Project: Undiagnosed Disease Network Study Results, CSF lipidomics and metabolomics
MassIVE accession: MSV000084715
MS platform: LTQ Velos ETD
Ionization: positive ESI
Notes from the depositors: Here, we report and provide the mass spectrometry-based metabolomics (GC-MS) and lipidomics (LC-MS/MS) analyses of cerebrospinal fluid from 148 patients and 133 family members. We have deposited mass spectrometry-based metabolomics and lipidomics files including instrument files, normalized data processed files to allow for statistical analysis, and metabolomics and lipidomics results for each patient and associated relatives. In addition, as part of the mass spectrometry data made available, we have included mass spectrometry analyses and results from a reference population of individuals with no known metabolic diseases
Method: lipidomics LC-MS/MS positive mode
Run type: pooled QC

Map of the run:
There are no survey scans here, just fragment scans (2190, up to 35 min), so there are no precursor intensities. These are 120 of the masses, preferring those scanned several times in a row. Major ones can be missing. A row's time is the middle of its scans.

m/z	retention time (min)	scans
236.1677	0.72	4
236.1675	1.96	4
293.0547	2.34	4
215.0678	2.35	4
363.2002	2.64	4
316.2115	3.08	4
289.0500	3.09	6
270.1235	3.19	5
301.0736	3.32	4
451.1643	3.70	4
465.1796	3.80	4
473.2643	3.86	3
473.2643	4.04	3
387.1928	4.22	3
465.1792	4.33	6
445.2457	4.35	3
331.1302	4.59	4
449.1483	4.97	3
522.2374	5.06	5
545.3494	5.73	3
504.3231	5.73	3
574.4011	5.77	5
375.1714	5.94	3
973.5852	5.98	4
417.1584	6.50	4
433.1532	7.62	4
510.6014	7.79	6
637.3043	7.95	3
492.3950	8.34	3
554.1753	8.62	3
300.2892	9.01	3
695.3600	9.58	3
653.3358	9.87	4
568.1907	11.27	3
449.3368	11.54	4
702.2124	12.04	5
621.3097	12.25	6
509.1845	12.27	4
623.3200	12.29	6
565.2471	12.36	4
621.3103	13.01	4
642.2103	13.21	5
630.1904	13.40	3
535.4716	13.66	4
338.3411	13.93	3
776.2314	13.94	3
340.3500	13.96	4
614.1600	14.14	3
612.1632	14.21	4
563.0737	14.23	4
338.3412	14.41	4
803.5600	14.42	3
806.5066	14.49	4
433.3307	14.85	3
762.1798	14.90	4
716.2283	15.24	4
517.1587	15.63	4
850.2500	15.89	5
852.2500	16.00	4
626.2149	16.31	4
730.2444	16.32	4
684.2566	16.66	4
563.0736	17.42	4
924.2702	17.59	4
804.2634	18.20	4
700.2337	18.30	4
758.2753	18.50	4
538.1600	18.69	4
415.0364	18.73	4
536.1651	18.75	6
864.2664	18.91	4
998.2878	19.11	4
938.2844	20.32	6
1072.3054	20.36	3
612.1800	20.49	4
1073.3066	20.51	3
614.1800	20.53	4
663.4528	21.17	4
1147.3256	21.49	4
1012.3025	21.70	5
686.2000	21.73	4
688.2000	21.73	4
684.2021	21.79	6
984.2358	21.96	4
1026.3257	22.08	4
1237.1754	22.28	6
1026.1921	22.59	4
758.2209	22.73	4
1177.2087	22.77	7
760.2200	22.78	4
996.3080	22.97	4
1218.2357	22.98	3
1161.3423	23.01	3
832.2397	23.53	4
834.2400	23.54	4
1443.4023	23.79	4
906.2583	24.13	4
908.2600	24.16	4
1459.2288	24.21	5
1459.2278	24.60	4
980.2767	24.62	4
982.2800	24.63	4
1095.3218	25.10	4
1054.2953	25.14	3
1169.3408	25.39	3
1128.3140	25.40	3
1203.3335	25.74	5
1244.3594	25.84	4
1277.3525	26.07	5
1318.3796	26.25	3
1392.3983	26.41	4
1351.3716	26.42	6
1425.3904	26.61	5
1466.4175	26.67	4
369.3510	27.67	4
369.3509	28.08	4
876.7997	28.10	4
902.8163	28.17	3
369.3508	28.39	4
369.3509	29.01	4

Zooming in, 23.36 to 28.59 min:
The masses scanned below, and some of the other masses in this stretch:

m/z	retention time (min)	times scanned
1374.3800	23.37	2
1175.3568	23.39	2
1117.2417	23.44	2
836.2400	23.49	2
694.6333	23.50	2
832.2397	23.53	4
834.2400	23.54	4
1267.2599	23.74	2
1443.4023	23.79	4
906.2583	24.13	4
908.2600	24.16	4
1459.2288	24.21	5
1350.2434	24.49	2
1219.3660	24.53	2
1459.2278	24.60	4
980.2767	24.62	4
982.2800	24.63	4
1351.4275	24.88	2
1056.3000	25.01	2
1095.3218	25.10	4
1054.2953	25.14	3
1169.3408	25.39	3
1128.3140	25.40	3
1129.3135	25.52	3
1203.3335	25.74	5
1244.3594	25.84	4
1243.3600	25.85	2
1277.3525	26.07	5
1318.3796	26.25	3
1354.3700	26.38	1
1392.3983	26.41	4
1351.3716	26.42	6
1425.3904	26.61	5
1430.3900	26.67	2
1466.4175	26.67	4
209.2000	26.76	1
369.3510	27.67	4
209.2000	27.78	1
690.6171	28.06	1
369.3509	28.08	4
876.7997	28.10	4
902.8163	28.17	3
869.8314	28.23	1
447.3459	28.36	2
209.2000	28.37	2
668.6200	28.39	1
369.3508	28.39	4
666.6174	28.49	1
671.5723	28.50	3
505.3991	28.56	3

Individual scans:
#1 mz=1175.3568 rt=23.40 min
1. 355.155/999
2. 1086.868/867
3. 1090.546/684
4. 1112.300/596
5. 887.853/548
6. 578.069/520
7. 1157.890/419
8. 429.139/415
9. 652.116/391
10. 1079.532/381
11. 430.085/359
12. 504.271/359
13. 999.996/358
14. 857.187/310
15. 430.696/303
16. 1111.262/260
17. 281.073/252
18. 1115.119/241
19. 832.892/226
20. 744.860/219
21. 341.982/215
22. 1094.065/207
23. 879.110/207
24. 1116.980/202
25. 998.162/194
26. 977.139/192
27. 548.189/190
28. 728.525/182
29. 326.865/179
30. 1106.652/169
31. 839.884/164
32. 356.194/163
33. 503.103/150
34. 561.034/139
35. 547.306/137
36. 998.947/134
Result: Best ion formula, uncertain: C56H64NaO26+. Some main peaks are unassigned, so the spectrum may be mixed.

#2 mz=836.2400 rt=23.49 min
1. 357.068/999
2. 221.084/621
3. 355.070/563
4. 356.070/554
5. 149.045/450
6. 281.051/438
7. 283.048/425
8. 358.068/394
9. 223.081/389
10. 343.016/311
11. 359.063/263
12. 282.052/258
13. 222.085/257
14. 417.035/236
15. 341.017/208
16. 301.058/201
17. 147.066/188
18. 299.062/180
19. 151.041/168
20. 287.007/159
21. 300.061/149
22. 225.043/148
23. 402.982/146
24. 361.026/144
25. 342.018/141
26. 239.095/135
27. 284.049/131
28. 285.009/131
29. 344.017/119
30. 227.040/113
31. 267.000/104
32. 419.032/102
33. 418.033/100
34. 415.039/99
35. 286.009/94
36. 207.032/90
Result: By mass alone: 149.045 C5H9O5+, 147.066 C6H11O4+.

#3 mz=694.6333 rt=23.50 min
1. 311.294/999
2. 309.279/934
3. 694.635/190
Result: Best ion formula, uncertain: C43H84NO5+. (p = 0.59).
Fragment ions: 309.279 C20H37O2+; 311.294 C20H39O2+; 694.635 precursor
Structure candidates for C43H84NO5 [M]+, most likely first: CCCCCCCCC=CCCCCCCCC(=O)OCC[N+](C)(CCO)CCOC(=O)CCCCCCCCCCCCCCCCC, p=0.48; something else, p=0.52

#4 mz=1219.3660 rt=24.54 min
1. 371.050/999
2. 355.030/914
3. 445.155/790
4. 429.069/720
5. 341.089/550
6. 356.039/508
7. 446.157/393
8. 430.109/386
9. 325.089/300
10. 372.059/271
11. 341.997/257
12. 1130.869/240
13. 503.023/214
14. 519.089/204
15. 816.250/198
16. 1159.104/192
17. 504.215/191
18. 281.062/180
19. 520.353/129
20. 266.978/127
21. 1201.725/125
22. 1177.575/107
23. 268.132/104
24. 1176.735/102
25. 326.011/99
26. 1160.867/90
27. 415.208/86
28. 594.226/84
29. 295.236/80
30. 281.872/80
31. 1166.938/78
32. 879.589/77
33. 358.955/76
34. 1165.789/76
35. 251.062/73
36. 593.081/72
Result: Best ion formula, uncertain: C54H68NaO30+. (p = 0.59).
Fragment ions: 325.089 C13H18NaO8+; 355.030 C14H11O11+; 356.039 C14H12O11+•; 503.023 C23H12NaO12+; 504.215 C30H32O7+•; 519.089 C25H20NaO11+

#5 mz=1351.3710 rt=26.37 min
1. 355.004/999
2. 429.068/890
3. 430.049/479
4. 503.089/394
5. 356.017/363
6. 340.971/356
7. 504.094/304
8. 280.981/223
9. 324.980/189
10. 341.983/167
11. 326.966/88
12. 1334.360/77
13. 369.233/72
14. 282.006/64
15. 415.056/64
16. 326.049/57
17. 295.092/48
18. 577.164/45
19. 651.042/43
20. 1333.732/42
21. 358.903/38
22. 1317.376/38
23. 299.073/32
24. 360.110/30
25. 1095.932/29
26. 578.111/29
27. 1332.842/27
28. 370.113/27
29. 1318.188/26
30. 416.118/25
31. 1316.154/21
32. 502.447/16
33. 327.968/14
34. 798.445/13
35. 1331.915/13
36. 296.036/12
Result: Likely siloxane background ion. A better scan would help confirm this. (p = 0.93)

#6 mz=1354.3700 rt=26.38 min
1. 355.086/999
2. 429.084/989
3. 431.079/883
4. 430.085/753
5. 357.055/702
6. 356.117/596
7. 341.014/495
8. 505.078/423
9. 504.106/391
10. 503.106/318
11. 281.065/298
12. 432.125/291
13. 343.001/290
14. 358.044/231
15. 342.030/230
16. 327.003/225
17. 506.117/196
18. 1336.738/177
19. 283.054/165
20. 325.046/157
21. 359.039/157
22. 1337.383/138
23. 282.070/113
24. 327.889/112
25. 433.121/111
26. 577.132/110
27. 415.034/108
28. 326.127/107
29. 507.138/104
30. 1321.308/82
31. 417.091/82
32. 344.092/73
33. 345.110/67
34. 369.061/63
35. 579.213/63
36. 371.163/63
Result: Likely siloxane background ion. A better scan would help confirm this. (p = 0.93)

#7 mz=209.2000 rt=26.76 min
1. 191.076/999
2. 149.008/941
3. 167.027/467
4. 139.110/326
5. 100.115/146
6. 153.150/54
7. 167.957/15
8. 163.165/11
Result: Best ion formula, uncertain: C13H25N2+. A better scan would help confirm this. Some main peaks are unassigned, so the spectrum may be mixed.

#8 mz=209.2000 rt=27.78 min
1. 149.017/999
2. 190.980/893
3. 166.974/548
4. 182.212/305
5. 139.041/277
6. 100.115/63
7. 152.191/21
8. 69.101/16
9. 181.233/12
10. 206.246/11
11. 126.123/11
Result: Best ion formula, uncertain: C13H25N2+. A better scan would help confirm this. Some main peaks are unassigned, so the spectrum may be mixed.

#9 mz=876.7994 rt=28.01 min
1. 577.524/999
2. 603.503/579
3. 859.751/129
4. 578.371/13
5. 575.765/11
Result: Best ion formula, uncertain: C55H106NO6+.

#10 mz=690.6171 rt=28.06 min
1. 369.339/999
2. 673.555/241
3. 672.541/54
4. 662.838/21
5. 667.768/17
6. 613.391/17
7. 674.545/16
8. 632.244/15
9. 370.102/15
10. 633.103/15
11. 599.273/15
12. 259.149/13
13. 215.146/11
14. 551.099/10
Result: Best ion formula, uncertain: C47H80NO2+. (p = 0.51).
Fragment ions: 369.339 C26H43N+•

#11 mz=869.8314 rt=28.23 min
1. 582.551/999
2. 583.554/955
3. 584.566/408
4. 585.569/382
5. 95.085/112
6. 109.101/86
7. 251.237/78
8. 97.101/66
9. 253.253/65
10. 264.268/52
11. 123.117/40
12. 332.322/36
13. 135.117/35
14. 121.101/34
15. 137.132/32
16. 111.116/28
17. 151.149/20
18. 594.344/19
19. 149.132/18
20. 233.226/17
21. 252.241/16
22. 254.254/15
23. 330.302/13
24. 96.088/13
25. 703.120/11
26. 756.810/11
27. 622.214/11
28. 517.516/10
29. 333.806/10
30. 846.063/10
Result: By mass alone: 109.101 C8H13+, 97.101 C7H13+, 95.085 C7H11+.

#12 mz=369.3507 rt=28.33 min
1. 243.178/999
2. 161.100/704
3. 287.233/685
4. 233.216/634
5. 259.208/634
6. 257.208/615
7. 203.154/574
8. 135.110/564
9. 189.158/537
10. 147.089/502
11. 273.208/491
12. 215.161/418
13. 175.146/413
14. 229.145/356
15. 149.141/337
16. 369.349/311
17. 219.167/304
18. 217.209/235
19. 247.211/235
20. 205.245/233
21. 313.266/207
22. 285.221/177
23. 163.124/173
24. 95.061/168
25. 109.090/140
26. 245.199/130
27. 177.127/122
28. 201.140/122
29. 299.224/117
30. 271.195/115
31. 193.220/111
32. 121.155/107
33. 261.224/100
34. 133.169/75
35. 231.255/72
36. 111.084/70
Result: Ion formula C27H45+; adduct and structure open. A better scan would help confirm this. Some main peaks are unassigned, so the spectrum may be mixed.

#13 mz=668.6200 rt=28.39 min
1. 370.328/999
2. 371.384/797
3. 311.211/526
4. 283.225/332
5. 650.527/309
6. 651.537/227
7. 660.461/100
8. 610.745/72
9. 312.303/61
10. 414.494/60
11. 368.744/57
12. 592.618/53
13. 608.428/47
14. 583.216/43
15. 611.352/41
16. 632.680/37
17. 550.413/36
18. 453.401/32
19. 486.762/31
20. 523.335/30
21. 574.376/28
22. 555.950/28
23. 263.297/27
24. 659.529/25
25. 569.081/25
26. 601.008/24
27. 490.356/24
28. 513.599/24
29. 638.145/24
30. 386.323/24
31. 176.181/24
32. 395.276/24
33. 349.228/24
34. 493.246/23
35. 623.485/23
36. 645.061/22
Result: Best ion formula, uncertain: C41H82NO5+. A better scan would help confirm this.

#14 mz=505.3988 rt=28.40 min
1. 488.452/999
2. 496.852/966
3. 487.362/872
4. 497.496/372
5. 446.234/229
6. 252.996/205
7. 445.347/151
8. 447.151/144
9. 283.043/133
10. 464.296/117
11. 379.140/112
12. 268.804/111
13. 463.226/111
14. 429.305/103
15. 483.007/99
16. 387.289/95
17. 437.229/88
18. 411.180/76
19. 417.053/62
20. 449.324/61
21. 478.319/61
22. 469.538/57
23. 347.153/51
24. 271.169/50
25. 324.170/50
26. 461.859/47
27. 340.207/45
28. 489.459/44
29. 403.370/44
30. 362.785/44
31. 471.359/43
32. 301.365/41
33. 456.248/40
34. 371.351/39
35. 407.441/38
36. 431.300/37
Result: Best ion formula, uncertain: C30H53N2O4+. A better scan would help confirm this.

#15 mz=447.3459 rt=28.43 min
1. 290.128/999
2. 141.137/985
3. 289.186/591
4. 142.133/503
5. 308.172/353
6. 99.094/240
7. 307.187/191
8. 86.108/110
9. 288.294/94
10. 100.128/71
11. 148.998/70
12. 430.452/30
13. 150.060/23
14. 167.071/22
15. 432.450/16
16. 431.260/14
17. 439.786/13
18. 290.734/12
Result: Best ion formula, uncertain: C28H47O4+. Some main peaks are unassigned, so the spectrum may be mixed.

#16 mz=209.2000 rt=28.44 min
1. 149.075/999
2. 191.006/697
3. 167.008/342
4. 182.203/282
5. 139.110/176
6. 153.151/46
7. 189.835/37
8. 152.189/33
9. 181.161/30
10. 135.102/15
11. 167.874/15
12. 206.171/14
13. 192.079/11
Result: Best ion formula, uncertain: C13H25N2+. A better scan would help confirm this. Some main peaks are unassigned, so the spectrum may be mixed.

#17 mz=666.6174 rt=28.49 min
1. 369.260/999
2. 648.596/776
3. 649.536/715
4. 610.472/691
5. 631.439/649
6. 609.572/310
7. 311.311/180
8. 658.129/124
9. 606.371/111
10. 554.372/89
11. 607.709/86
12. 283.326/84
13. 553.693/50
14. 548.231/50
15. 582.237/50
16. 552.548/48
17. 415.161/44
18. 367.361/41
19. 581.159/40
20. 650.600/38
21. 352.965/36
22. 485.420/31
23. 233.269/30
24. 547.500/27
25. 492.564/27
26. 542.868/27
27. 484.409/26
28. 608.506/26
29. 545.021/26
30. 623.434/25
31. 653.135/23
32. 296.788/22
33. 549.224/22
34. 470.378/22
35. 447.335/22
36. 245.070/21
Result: Ion formula C45H80NO2+; adduct and structure open. A better scan would help confirm this. Some main peaks are unassigned, so the spectrum may be mixed.

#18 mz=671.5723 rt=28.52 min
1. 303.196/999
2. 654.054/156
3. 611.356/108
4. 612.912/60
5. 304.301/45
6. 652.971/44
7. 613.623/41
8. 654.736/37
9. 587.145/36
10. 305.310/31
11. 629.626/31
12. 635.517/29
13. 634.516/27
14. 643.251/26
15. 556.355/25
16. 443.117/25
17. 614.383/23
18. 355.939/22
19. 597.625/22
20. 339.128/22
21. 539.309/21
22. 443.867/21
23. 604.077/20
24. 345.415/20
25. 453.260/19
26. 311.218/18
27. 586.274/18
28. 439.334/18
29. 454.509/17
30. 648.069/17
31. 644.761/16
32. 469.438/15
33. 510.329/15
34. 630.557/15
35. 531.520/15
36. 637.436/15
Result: Ion formula C45H76NaO2+; adduct and structure open. A better scan would help confirm this.

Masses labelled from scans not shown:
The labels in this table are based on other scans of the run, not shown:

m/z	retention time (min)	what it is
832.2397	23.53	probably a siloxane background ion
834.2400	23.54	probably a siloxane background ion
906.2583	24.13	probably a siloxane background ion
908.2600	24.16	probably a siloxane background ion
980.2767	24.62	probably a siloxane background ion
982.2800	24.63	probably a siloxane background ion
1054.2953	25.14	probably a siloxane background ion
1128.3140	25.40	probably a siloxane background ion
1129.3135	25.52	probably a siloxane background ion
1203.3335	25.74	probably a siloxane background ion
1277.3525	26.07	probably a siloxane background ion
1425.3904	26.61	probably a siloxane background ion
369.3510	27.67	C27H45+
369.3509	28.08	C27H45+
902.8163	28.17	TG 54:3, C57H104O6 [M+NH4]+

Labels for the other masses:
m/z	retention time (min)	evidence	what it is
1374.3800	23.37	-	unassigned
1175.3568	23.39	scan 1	tentatively C56H64NaO26+ (the spectrum may be mixed)
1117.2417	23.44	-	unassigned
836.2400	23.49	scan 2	unassigned
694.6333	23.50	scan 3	tentatively C43H84NO5+
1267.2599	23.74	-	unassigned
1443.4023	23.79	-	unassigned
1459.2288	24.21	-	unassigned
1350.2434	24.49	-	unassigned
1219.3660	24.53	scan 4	tentatively C54H68NaO30+
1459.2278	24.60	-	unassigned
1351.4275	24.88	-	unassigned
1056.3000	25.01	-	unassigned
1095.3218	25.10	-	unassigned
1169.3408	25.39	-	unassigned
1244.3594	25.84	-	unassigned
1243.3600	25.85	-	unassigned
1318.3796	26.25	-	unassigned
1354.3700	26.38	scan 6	probably a siloxane background ion
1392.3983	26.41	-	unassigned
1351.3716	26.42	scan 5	probably a siloxane background ion
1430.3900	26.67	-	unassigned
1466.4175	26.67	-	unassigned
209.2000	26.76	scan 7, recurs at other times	tentatively C13H25N2+ (the spectrum may be mixed) (perhaps background, or a peak's tail)
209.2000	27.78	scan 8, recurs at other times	tentatively C13H25N2+ (the spectrum may be mixed) (perhaps background, or a peak's tail)
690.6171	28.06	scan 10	tentatively C47H80NO2+
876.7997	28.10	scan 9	tentatively C55H106NO6+
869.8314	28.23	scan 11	unassigned
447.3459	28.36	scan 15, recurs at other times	tentatively C28H47O4+ (the spectrum may be mixed) (perhaps background, or a peak's tail)
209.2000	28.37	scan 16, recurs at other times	tentatively C13H25N2+ (the spectrum may be mixed) (perhaps background, or a peak's tail)
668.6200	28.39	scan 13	tentatively C41H82NO5+
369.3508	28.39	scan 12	probably C27H45+ (the spectrum may be mixed)
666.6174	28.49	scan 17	probably C45H80NO2+ (the spectrum may be mixed)
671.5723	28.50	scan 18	probably C45H76NaO2+
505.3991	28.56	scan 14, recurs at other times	tentatively C30H53N2O4+ (perhaps background, or a peak's tail)